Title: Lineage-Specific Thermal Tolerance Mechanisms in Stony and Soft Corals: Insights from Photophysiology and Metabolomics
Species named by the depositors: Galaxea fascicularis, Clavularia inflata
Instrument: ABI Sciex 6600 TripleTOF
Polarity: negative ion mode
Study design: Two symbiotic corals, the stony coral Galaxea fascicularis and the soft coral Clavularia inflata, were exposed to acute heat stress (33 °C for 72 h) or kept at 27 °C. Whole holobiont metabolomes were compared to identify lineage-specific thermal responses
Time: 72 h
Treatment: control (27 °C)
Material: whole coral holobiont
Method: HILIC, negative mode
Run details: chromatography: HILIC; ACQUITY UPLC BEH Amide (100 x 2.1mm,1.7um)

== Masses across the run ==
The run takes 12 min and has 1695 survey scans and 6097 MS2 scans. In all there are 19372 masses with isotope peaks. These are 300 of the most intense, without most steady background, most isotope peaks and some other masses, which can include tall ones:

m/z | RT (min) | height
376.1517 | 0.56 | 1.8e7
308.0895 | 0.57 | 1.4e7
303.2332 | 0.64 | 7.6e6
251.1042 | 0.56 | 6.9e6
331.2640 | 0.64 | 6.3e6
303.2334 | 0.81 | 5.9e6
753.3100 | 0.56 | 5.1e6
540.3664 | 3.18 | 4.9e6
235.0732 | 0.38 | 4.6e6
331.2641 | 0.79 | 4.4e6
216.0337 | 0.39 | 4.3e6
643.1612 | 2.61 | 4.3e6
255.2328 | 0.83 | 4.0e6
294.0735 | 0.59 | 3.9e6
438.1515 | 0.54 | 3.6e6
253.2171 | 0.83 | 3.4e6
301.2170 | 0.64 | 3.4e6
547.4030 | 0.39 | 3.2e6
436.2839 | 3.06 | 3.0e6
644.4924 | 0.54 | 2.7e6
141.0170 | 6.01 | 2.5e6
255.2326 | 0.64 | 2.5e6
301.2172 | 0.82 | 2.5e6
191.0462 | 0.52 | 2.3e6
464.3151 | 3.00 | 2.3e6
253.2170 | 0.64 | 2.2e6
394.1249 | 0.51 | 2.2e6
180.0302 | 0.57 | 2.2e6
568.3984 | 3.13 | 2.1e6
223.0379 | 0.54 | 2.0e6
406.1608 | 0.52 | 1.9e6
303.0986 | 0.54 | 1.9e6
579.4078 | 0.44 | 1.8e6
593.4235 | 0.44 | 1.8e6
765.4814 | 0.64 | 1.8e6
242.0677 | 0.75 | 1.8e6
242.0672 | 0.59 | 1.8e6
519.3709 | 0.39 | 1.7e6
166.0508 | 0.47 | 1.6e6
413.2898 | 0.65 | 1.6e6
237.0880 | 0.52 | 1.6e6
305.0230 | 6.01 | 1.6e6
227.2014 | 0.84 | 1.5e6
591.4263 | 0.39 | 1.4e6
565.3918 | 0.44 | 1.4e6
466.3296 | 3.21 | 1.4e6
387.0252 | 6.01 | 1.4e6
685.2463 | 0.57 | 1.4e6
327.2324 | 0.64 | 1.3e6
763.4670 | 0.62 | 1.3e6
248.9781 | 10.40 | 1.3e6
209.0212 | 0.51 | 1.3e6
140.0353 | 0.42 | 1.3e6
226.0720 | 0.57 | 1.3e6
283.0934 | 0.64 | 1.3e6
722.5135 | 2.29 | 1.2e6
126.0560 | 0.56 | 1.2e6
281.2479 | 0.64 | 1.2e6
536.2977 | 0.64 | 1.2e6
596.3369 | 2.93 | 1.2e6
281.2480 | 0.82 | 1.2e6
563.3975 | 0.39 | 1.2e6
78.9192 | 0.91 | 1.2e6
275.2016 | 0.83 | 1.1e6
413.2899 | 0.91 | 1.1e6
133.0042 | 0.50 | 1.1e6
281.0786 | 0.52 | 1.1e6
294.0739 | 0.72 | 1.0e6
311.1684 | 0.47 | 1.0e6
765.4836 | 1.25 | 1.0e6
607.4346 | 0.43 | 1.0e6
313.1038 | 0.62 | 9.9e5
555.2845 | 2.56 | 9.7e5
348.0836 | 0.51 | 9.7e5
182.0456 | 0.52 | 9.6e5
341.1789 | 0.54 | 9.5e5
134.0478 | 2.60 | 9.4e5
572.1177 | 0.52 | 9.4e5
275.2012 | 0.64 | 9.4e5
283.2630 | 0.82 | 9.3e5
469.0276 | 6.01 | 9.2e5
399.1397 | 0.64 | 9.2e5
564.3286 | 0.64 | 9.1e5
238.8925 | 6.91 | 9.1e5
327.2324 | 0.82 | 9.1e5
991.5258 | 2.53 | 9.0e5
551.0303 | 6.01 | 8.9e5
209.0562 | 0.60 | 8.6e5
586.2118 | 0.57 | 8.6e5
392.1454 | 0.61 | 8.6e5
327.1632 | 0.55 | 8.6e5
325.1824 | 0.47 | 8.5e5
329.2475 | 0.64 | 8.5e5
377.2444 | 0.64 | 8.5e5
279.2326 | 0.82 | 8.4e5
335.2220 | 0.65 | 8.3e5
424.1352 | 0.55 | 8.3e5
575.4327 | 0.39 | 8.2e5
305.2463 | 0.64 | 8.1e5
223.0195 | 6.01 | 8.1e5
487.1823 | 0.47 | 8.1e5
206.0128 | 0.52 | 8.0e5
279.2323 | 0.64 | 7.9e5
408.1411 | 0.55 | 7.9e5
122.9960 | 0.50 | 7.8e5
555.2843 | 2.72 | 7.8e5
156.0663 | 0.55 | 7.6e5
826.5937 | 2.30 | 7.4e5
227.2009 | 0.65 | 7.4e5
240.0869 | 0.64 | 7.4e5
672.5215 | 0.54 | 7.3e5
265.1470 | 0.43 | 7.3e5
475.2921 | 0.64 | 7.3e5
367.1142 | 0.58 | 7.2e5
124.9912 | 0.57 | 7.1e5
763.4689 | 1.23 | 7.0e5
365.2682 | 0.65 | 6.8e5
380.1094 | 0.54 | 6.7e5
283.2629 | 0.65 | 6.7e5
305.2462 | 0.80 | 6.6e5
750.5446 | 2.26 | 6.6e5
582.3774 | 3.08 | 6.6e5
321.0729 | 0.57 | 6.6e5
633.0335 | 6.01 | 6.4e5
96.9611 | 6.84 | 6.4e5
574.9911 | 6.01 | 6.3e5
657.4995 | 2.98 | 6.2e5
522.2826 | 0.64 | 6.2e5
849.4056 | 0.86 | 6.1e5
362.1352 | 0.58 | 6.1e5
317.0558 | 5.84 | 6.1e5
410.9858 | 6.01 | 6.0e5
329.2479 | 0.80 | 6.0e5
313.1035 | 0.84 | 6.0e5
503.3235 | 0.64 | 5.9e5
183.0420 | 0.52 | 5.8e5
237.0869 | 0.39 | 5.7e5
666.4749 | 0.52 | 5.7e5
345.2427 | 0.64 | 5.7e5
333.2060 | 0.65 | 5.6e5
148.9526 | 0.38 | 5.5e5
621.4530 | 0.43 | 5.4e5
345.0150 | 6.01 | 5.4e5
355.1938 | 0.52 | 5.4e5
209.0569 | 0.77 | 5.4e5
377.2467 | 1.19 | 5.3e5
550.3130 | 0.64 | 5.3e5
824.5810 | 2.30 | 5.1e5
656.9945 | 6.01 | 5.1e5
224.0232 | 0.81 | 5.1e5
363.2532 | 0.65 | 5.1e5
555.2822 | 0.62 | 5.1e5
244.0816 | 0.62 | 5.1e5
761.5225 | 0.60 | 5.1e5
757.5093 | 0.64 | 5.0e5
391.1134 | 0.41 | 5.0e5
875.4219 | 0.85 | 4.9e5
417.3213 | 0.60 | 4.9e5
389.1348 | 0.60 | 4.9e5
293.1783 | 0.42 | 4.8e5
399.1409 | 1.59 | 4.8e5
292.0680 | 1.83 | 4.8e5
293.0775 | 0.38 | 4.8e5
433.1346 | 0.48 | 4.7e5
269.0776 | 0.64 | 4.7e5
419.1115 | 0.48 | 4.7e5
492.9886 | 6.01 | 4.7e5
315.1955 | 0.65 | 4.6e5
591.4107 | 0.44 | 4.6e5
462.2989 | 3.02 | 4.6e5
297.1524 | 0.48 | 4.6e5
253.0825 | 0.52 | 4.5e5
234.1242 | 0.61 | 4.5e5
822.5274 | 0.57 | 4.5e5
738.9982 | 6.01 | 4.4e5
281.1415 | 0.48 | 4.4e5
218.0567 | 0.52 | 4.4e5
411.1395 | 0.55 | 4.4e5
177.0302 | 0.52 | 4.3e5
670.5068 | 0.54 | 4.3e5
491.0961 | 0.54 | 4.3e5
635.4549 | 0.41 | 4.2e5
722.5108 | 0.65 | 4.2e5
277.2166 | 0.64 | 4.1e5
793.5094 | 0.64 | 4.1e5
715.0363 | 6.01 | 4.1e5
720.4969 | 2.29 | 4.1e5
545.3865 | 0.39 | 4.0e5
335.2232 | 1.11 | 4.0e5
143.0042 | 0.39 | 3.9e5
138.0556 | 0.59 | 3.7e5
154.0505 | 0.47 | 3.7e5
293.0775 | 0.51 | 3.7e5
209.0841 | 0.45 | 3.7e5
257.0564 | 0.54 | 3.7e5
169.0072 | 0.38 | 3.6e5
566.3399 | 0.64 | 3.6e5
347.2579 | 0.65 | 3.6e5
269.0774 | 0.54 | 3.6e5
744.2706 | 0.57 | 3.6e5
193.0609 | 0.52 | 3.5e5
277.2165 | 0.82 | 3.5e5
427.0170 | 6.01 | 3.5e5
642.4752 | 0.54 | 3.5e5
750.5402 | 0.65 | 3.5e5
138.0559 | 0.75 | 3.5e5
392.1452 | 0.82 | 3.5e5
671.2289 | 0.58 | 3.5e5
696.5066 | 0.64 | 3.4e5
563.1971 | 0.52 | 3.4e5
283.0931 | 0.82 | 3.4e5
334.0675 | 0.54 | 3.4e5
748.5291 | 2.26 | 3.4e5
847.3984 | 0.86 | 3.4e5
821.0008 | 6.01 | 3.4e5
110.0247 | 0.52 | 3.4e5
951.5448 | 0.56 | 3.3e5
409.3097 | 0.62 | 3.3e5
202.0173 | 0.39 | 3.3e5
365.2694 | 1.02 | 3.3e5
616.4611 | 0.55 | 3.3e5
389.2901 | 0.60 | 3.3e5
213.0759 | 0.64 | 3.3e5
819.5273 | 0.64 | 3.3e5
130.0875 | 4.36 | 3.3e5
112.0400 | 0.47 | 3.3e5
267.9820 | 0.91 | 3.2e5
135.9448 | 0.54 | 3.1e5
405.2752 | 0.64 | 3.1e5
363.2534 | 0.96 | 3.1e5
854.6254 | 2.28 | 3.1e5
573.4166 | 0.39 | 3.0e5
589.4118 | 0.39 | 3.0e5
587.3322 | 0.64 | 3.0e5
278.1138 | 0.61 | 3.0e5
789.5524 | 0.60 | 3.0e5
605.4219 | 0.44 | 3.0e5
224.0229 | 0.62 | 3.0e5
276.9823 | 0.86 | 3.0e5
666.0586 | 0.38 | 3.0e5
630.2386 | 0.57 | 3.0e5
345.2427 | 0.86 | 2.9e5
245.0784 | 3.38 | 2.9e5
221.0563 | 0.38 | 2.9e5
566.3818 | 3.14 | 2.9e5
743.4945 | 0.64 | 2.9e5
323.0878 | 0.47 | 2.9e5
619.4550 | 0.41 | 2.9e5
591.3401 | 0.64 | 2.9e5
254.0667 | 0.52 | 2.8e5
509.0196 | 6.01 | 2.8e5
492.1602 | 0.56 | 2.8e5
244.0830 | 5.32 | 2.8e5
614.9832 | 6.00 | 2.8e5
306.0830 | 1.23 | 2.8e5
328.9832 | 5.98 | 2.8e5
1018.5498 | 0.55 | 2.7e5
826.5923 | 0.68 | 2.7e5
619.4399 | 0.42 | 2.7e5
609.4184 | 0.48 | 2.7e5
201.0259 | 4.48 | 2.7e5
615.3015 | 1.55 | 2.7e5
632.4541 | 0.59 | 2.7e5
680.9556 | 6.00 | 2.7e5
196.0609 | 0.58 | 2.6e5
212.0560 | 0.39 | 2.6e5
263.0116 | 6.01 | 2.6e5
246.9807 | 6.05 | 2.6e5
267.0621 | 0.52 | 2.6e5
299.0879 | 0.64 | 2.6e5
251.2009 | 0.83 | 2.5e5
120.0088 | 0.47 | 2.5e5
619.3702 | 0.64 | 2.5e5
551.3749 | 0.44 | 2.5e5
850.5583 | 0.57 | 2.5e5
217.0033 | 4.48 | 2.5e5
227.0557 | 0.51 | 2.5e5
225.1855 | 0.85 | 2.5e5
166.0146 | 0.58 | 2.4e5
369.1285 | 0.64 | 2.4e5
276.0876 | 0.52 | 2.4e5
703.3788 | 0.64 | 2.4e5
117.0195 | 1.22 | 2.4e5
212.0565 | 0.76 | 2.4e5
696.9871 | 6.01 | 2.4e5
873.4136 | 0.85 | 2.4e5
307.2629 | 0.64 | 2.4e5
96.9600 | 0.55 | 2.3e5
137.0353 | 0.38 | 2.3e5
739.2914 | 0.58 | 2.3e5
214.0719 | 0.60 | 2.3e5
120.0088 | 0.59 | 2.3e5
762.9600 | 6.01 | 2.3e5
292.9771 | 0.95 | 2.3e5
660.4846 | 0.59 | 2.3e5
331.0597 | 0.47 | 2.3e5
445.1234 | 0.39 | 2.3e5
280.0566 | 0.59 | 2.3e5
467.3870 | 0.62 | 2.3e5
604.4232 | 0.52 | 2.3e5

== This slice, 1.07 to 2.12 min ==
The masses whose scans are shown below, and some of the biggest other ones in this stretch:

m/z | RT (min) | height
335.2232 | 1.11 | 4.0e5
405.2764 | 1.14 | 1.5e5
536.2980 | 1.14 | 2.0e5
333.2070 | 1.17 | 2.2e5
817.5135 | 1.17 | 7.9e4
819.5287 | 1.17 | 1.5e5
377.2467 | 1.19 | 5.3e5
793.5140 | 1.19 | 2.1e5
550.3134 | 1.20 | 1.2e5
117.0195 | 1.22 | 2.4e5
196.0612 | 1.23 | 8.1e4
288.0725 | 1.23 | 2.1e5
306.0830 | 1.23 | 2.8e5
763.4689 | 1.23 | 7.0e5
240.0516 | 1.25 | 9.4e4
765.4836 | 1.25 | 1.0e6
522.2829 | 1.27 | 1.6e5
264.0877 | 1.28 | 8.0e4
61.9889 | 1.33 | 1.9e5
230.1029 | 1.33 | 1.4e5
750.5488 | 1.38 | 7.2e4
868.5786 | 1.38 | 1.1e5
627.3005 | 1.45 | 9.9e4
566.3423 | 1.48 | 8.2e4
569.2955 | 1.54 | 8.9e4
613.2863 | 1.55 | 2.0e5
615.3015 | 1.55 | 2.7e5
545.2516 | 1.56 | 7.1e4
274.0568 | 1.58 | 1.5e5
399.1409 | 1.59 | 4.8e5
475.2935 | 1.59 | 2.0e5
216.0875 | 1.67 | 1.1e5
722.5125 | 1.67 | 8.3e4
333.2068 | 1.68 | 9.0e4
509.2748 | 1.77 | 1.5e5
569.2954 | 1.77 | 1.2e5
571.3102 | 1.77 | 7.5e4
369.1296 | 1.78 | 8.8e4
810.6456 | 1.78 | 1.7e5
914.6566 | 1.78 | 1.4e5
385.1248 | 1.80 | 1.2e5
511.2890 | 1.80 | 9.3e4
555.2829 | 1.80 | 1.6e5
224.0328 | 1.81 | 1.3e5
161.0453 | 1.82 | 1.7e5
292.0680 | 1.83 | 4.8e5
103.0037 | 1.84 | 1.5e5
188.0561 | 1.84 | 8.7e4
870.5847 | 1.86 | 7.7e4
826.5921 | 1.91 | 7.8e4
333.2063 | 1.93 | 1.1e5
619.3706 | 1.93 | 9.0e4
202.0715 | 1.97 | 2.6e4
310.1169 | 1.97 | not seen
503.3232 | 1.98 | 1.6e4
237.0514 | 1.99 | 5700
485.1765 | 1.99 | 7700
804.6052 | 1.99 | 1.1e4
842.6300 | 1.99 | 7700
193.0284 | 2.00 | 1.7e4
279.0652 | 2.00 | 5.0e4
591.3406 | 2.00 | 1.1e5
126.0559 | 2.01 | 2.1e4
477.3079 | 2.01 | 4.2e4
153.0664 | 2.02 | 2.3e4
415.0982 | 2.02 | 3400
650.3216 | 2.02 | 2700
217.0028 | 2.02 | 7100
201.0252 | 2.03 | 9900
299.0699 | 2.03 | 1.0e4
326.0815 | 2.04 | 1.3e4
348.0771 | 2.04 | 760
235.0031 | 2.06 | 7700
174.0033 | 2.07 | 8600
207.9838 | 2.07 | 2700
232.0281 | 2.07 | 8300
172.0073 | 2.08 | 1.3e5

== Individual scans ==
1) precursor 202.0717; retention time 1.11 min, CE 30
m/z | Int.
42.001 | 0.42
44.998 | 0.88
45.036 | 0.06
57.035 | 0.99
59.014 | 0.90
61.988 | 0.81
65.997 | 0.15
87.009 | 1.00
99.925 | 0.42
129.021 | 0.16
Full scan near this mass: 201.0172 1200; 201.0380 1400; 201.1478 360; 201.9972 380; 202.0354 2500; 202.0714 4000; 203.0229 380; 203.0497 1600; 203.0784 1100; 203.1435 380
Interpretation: Peaks explained: 87.009 C3H3O3-, 59.014 C2H3O2-, 57.035 C3H5O-. Best ion formula, uncertain: C8H12NO5-.

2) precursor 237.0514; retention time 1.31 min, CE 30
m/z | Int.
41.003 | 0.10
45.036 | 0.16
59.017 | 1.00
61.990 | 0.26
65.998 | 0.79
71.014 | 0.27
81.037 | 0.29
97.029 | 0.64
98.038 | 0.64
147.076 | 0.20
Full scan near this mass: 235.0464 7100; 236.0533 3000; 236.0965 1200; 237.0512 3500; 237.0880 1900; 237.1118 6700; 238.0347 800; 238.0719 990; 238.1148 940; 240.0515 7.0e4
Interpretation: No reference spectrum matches. No formula scored well. Fragments with one fitting formula: 71.014 C3H3O2-, 45.036 C2H5O-, 41.003 C2HO-. The spectrum may be mixed.

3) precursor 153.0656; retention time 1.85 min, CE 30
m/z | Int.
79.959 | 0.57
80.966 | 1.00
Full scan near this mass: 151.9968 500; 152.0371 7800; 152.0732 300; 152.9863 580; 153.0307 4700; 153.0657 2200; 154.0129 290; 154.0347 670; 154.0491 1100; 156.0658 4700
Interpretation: Best ion formula, uncertain: C7H9N2O2-. A better scan would help confirm this. Some main peaks are unassigned, so the spectrum may be mixed. The spectrum may be mixed.

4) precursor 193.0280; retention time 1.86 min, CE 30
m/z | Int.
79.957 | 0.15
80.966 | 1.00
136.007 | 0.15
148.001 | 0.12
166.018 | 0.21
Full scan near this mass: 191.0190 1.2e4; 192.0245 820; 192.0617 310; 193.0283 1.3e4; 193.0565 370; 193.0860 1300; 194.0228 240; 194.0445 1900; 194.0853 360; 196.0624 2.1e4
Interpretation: Assigned ions: 166.018 C4H8NO4S-, 136.007 C3H6NO3S-, 80.966 HO3S-. C5H9N2O4S-; most likely C5H10N2O4S as [M-H]-. No structure assigned.

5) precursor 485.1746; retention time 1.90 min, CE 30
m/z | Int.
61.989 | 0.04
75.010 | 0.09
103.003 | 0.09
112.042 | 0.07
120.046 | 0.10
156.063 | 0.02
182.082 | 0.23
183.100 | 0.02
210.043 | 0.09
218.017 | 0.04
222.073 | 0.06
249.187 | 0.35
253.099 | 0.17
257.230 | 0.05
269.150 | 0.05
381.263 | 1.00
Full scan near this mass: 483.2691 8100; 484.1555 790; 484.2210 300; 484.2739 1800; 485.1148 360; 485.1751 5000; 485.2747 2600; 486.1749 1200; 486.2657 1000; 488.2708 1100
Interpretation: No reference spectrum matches. No formula scored well. Fragments with one fitting formula: 112.042 C5H6NO2-, 103.003 C3H3O4-, 75.010 C2H3O3-.

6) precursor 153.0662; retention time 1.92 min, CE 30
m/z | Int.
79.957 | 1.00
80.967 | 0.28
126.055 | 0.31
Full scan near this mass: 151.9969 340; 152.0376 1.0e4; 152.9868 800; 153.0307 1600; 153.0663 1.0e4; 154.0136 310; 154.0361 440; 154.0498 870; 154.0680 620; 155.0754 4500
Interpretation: Best ion formula, uncertain: C7H9N2O2-. A better scan would help confirm this. Some main peaks are unassigned, so the spectrum may be mixed.

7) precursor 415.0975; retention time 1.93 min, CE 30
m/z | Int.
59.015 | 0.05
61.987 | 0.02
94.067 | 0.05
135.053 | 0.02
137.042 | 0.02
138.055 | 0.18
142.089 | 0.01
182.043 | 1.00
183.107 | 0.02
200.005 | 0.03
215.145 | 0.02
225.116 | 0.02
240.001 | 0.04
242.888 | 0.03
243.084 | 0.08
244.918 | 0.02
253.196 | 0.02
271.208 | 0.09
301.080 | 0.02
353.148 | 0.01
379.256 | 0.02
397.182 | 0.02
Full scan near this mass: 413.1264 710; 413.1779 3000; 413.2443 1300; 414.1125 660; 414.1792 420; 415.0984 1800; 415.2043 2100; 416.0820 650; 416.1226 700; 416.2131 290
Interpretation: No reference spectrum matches. Formula candidates: C16H19N2O11-, score 0.36. The spectrum may be mixed.

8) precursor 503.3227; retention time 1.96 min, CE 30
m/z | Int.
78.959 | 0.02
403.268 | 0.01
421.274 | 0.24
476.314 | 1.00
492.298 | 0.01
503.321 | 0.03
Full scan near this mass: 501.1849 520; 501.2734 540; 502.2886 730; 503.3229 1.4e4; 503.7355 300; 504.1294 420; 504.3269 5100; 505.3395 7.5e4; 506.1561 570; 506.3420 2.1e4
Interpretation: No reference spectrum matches. Formula candidates: C27H43N4O5-, score 0.08. Losses from the precursor: HCN to 476.314.

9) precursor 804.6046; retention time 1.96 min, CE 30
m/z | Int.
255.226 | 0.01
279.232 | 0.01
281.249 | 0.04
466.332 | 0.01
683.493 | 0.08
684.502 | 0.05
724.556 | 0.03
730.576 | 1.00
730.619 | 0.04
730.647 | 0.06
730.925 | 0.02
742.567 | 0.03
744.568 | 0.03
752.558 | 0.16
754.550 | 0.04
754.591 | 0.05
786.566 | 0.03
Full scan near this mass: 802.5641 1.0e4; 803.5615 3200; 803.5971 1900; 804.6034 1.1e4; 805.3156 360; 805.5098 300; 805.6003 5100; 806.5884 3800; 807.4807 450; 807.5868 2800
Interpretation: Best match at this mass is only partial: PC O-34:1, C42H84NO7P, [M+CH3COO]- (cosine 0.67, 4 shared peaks). No formula scored well.

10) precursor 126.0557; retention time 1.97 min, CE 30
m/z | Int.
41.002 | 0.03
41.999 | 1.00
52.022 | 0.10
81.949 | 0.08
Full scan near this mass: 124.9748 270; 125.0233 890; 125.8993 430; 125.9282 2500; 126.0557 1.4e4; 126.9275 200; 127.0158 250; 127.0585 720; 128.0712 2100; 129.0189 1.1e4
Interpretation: Comes out with scan 6, which has this ion among its fragments, so it may be a piece broken off in the ion source. Going by this scan only: Best ion formula, uncertain: C6H8NO2-.

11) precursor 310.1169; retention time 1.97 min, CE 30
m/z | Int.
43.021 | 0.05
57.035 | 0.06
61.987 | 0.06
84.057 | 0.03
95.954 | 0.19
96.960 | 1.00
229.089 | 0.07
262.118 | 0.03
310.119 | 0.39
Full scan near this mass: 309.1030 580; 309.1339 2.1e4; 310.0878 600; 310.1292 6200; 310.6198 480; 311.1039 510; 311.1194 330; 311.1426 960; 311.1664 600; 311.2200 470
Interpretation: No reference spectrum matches. No formula scored well. Fragments with one fitting formula: 57.035 C3H5O-, 43.021 C2H3O-.

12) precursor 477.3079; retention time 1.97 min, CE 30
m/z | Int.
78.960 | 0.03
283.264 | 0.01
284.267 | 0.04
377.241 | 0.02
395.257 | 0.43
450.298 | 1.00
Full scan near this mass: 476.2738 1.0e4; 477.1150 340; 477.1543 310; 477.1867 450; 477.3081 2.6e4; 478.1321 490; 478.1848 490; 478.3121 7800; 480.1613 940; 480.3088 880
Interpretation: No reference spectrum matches. Formula candidates: C25H41N4O5-, score 0.32. Losses from the precursor: HCN to 450.298.

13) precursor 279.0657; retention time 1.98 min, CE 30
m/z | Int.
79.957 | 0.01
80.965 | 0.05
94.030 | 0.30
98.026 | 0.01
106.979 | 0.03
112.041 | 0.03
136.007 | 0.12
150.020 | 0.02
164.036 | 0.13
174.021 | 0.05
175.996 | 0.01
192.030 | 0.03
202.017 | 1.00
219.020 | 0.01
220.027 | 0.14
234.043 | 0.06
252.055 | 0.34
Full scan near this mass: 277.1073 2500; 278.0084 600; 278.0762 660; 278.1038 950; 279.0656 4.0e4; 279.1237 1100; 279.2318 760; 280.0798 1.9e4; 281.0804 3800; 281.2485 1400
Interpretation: Assigned product ions: 252.055 C8H14NO6S-, 202.017 C7H8NO4S-, 94.030 C5H4NO-. Best ion formula, uncertain: C9H15N2O6S-.

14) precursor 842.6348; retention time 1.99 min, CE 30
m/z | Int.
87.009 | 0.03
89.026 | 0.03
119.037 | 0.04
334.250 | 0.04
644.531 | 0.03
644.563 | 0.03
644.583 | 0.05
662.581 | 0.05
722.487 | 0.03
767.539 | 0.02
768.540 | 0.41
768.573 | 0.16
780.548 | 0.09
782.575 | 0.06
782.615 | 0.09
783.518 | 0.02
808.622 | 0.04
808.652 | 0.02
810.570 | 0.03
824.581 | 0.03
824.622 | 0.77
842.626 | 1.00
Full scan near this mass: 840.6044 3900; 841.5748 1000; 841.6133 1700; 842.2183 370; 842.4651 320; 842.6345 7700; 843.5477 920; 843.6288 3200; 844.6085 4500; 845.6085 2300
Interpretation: Best ion formula, uncertain: C47H88NO11-. A better scan would help confirm this.

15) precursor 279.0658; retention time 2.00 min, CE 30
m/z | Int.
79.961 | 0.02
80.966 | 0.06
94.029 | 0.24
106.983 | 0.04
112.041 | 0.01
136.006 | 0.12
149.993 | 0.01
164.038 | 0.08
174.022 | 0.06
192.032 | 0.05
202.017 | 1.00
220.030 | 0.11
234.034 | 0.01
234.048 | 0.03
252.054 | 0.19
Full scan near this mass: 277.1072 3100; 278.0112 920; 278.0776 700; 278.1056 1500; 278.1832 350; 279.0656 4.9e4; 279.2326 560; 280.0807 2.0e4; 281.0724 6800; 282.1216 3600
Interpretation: Best ion formula, uncertain: C9H15N2O6S-.

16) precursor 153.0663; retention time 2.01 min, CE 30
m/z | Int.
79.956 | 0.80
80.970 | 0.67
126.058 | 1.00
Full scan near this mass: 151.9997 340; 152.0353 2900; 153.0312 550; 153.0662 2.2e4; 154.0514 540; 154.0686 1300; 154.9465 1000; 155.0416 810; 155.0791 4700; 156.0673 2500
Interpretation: Best ion formula, uncertain: C7H9N2O2-. Some main peaks are unassigned, so the spectrum may be mixed.

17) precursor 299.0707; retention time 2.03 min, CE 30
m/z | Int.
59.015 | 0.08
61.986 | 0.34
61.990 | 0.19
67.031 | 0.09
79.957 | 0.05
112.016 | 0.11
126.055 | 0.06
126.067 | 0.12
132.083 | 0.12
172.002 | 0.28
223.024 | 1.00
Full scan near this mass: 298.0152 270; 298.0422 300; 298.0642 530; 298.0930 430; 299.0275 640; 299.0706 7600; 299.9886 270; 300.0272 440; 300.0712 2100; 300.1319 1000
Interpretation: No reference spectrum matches. No formula scored well. Fragments with one fitting formula: 67.031 C3H3N2-, 59.015 C2H3O2-.

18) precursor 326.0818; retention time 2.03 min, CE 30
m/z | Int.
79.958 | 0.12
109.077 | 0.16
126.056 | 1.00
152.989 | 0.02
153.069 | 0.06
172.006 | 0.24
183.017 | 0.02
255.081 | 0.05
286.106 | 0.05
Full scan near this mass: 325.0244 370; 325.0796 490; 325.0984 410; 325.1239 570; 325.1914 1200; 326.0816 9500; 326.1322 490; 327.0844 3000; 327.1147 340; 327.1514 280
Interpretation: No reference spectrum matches. Formula candidates: C13H16N3O5S-, score 0.29.

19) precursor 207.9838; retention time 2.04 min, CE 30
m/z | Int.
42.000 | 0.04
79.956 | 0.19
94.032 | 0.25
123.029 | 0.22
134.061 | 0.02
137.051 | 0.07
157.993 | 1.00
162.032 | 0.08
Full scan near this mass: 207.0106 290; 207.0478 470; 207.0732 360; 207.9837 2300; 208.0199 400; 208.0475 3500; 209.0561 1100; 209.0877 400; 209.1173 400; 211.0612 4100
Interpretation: C6H7ClNO3S-; most likely C6H7NO3S as [M+Cl]-. No structure assigned. This ion alone may not settle the call.

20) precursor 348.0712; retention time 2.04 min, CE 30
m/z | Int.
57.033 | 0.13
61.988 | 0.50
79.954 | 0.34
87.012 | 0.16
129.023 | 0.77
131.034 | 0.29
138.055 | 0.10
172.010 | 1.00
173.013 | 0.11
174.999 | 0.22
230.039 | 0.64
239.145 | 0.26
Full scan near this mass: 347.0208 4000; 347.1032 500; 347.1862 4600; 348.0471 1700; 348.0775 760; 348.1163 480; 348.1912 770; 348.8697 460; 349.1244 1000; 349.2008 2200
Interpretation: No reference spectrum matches. No formula scored well. Fragments with one fitting formula: 57.033 C3H5O-.

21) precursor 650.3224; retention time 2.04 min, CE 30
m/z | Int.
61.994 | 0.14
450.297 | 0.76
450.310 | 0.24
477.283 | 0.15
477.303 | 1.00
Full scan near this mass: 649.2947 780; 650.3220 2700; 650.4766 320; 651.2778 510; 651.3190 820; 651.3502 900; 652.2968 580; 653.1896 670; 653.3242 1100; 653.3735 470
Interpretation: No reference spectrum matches. Formula candidates: C37H49NO7P-, score 0.13.

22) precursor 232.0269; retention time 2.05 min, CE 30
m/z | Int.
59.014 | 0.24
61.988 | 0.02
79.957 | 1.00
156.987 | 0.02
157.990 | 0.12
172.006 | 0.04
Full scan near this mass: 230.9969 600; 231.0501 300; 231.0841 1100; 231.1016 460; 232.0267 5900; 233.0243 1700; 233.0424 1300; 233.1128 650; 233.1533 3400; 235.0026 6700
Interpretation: Comes out with scan 19, and together they fit one molecule, C6H7NO3S, as [M+Cl]- there and [M+CH3COO]- here. That would make the ion C8H10NO5S-.

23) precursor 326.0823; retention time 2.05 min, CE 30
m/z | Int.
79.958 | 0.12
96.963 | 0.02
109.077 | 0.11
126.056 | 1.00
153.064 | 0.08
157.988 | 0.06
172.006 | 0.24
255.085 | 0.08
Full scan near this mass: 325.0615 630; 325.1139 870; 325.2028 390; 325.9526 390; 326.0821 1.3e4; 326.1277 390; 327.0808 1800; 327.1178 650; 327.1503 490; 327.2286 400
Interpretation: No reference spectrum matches. Formula candidates: C13H16N3O5S-, score 0.23; C14H18ClN3O2P-, score 0.11.

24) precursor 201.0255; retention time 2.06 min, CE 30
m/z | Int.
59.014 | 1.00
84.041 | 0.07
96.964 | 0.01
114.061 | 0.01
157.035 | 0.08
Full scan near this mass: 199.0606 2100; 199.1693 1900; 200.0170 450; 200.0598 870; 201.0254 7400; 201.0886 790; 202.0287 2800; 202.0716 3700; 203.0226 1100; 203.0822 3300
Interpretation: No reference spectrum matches. No formula scored well.

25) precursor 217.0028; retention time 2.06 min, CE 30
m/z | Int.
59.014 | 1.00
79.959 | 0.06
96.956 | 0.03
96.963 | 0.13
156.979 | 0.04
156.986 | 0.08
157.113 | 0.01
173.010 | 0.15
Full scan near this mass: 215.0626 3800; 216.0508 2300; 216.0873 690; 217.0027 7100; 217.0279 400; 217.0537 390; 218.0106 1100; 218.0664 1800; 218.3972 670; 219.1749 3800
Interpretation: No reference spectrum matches. Formula candidates: C4H11O6P2-, score 0.31. Fragments with one fitting formula: 59.014 C2H3O2-.

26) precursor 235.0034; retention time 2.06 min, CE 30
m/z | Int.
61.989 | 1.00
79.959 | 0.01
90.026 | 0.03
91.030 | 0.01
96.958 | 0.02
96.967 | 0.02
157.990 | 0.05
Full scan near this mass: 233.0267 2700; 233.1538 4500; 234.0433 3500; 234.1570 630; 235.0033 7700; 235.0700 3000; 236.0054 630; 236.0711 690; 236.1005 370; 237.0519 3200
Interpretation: Elutes with scan 19, and together they fit one molecule, C6H7NO3S, as [M+Cl]- there and [M+NO3]- here. Without that clue: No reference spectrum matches. Formula candidates: C6H7N2O6S-, score 0.24; C7H9ClN2O3P-, score 0.17.

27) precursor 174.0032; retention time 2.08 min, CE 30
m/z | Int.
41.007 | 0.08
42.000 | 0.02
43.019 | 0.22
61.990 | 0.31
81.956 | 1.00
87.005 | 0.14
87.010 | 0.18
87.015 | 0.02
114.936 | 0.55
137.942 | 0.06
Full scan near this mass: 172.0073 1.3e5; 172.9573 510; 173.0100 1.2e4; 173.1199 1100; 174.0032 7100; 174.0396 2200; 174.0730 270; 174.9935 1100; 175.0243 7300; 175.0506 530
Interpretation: Reads as inorganic or metal-containing ion.

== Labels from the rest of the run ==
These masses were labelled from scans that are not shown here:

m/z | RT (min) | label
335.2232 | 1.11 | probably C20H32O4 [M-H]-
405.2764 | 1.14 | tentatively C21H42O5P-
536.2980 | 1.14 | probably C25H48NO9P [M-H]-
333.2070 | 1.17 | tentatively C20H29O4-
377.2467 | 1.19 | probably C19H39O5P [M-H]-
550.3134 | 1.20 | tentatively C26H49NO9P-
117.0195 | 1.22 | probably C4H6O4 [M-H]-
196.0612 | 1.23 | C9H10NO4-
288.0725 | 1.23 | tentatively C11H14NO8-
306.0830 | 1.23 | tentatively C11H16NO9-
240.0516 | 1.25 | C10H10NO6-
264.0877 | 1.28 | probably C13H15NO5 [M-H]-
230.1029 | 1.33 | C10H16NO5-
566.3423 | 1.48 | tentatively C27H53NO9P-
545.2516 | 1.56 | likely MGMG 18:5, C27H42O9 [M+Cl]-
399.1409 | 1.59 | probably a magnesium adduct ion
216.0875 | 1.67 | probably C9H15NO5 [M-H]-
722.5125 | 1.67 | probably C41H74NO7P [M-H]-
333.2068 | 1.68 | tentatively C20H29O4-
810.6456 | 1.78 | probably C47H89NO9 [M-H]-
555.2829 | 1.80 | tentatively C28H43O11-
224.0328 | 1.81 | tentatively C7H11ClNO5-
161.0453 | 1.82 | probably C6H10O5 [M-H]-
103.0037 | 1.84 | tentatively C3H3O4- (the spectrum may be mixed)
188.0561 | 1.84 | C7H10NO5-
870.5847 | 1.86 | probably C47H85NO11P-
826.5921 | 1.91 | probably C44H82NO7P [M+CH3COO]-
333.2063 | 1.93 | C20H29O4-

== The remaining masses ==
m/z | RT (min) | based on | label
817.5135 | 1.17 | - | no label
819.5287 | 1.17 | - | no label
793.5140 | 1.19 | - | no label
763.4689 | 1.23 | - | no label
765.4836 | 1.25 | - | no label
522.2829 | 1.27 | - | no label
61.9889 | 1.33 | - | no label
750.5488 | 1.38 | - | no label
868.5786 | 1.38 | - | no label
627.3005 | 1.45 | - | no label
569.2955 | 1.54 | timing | probably [M+CH3COO]- of the molecule that gives 545.2516 (likely MGMG 18:5)
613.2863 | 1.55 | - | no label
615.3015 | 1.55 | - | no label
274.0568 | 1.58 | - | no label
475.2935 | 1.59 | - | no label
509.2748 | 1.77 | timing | probably [M-H]- of the molecule that gives 555.2829 (tentatively C27H42O9)
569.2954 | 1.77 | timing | probably [M+CH3COO]- of the molecule that gives 555.2829 (tentatively C27H42O9)
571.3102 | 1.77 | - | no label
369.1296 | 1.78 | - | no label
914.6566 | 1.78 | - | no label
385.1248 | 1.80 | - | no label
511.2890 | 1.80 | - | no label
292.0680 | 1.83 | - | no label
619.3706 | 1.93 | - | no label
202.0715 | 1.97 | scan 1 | tentatively C8H12NO5-
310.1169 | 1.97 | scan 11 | no label
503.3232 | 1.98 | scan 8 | no label
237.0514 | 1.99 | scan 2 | no label
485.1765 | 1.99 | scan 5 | no label
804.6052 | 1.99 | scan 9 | no label
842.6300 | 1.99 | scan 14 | tentatively C47H88NO11-
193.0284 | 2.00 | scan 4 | probably C5H10N2O4S [M-H]-
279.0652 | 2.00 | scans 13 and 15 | tentatively C9H15N2O6S-
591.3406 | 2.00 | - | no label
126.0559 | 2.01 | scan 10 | tentatively C6H8NO2-
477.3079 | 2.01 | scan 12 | no label
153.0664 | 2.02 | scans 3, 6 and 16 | tentatively C7H9N2O2- (the spectrum may be mixed)
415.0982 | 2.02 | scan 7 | no label
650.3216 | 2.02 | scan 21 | no label
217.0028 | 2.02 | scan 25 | no label
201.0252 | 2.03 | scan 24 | no label
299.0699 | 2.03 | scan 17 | no label
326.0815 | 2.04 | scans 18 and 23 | no label
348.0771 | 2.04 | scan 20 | no label
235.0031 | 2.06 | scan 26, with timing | probably [M+NO3]- of the molecule that gives 207.9838 (C6H7NO3S)
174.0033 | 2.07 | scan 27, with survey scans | probably an isotope peak of 172.0073
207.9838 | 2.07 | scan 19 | probably C6H7NO3S [M+Cl]-
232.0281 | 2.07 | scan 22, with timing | probably [M+CH3COO]- of the molecule that gives 207.9838 (C6H7NO3S)
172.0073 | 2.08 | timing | probably [M-H]- of the molecule that gives 207.9838 (C6H7NO3S)

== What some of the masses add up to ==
- At 1.56 min, 2 masses probably come from one molecule, likely MGMG 18:5 (C27H42O9): 545.2516 [M+Cl]- and 569.2955 [M+CH3COO]-.
- At 1.80 min, 3 masses probably come from one molecule, C27H42O9: 555.2829 [M+HCOO]-, 509.2748 [M-H]- and 569.2954 [M+CH3COO]-.
- At 2.07 min, 4 masses probably come from one molecule, C6H7NO3S: 207.9838 [M+Cl]-, 172.0073 [M-H]-, 232.0281 [M+CH3COO]- and 235.0031 [M+NO3]-.